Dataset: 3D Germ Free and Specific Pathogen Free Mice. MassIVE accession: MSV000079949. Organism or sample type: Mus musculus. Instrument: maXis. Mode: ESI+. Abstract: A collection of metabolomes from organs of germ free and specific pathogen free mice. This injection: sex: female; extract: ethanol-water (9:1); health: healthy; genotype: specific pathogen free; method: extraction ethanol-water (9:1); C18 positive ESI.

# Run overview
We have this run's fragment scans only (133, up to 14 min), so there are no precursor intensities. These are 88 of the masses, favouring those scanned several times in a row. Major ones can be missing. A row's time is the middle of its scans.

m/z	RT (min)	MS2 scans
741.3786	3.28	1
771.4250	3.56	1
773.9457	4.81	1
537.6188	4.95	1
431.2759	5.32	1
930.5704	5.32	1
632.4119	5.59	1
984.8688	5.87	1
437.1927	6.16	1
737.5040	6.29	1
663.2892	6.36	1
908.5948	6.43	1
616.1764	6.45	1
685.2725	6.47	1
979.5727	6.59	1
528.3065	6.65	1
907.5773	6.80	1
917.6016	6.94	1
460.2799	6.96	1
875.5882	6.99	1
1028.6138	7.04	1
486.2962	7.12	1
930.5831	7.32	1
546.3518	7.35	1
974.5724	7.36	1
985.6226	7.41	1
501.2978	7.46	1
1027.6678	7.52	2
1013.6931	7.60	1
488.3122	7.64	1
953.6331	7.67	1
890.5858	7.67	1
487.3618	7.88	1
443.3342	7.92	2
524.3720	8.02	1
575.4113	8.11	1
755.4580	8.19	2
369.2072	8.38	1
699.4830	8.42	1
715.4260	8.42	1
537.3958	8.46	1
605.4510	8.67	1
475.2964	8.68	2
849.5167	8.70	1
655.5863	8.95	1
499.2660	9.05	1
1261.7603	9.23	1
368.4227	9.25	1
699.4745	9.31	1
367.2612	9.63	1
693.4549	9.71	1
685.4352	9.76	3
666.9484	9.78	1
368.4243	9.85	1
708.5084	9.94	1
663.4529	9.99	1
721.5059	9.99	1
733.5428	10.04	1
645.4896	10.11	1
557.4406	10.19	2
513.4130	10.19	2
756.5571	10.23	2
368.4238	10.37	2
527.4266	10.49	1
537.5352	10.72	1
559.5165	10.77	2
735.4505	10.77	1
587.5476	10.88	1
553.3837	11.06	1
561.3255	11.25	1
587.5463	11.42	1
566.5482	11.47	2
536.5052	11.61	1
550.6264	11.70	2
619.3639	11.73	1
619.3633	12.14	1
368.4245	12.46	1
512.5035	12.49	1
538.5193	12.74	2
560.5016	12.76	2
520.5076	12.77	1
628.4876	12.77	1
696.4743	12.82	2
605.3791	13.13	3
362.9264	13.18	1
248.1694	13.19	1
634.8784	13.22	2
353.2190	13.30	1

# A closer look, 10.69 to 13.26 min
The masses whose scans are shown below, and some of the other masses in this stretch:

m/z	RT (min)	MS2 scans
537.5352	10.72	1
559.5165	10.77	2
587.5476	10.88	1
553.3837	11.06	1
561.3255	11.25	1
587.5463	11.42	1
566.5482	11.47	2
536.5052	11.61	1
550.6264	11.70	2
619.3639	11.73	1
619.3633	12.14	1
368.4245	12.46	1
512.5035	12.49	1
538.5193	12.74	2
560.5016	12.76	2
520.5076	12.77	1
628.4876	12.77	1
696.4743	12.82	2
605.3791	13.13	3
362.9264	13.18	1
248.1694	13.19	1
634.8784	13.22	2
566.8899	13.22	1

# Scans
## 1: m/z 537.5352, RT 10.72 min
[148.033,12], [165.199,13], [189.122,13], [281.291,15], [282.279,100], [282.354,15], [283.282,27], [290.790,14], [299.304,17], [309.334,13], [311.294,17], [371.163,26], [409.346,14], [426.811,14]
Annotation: Tentative composition C34H69N2O2+. Some main peaks are unassigned, so the spectrum may be mixed.

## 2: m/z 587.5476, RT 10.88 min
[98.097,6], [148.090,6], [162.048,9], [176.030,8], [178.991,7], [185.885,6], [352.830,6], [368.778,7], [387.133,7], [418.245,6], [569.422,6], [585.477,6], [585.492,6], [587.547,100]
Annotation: Tentative composition C36H72N2NaO2+. This ion alone may not settle the call.

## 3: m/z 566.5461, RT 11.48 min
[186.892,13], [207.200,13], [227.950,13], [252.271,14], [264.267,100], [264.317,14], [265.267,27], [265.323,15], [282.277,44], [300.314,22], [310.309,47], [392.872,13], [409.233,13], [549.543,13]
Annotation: Tentative composition C36H72NO3+. A better scan would help confirm this. Some main peaks are unassigned, so the spectrum may be mixed.

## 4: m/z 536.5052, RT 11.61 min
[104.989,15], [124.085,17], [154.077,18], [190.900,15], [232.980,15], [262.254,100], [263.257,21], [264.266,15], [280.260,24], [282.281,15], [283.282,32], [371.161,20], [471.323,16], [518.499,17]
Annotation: Tentative composition C34H66NO3+. A better scan would help confirm this. Some main peaks are unassigned, so the spectrum may be mixed.

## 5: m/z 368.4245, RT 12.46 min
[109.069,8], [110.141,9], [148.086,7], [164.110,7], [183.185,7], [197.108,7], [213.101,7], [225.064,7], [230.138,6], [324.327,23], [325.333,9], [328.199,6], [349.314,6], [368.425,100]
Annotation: Tentative composition C25H54N+.

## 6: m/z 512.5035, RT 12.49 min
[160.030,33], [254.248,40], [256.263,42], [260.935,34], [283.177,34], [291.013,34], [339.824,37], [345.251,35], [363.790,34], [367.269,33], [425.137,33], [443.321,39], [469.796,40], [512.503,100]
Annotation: Tentative composition C32H66NO3+. Some main peaks are unassigned, so the spectrum may be mixed.

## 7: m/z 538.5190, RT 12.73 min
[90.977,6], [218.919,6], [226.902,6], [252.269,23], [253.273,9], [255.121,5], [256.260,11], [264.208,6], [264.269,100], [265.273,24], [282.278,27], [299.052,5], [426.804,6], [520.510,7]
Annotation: ceramide; Cer 18:1;O2/16:0; C34H67NO3; [M+H]+.
Fragment ions:
252.269 = C17H34N+
264.269 = C18H34N+
282.278 = C18H36NO+
520.510 = C34H66NO2+ loss of H2O

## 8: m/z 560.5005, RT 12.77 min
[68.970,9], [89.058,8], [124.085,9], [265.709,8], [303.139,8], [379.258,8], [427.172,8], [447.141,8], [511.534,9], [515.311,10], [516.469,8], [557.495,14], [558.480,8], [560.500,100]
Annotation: Appears at about the same time as scan 7, and together they fit one molecule, C34H67NO3, as [M+H]+ there and [M+Na]+ here. That would make the ion C34H67NNaO3+.

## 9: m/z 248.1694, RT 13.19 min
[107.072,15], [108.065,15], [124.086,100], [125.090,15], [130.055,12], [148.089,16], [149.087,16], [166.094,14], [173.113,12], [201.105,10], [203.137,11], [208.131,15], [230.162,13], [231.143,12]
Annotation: Neutral losses: NH3 to 231.143.

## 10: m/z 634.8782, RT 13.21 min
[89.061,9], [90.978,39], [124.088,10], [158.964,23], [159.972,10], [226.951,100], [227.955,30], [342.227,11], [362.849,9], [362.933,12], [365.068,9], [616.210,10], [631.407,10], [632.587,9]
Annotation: Reads as salt cluster ion. A better scan would help confirm this.

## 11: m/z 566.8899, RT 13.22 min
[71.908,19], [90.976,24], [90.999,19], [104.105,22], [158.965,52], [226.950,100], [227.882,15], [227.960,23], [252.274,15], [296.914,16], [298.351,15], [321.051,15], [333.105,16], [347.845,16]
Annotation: Reads as salt cluster ion. A better scan would help confirm this.

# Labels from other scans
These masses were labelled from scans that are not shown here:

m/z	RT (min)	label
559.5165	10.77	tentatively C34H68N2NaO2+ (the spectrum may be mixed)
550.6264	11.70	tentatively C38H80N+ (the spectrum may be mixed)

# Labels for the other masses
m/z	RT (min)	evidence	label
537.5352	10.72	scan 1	tentatively C34H69N2O2+ (the spectrum may be mixed)
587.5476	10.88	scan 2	tentatively C36H72N2NaO2+
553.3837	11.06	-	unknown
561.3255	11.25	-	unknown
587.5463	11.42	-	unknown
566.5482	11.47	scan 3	tentatively C36H72NO3+ (the spectrum may be mixed)
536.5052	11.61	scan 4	tentatively C34H66NO3+ (the spectrum may be mixed)
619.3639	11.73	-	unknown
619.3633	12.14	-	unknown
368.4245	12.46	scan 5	tentatively C25H54N+
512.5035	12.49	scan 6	tentatively C32H66NO3+ (the spectrum may be mixed)
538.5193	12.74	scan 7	Cer 18:1;O2/16:0, C34H67NO3 [M+H]+
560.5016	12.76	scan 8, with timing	probably [M+Na]+ of the molecule that gives 538.5193 (Cer 18:1;O2/16:0)
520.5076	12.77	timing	probably [M+H-H2O]+ of the molecule that gives 538.5193 (Cer 18:1;O2/16:0)
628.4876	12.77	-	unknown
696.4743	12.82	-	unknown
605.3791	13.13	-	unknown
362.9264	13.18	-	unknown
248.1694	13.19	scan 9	unknown
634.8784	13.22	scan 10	probably a salt cluster ion
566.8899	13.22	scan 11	probably a salt cluster ion

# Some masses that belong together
- At 12.74 min, 3 masses probably come from one molecule, Cer 18:1;O2/16:0 (C34H67NO3): 538.5193 [M+H]+, 560.5016 [M+Na]+ and 520.5076 [M+H-H2O]+.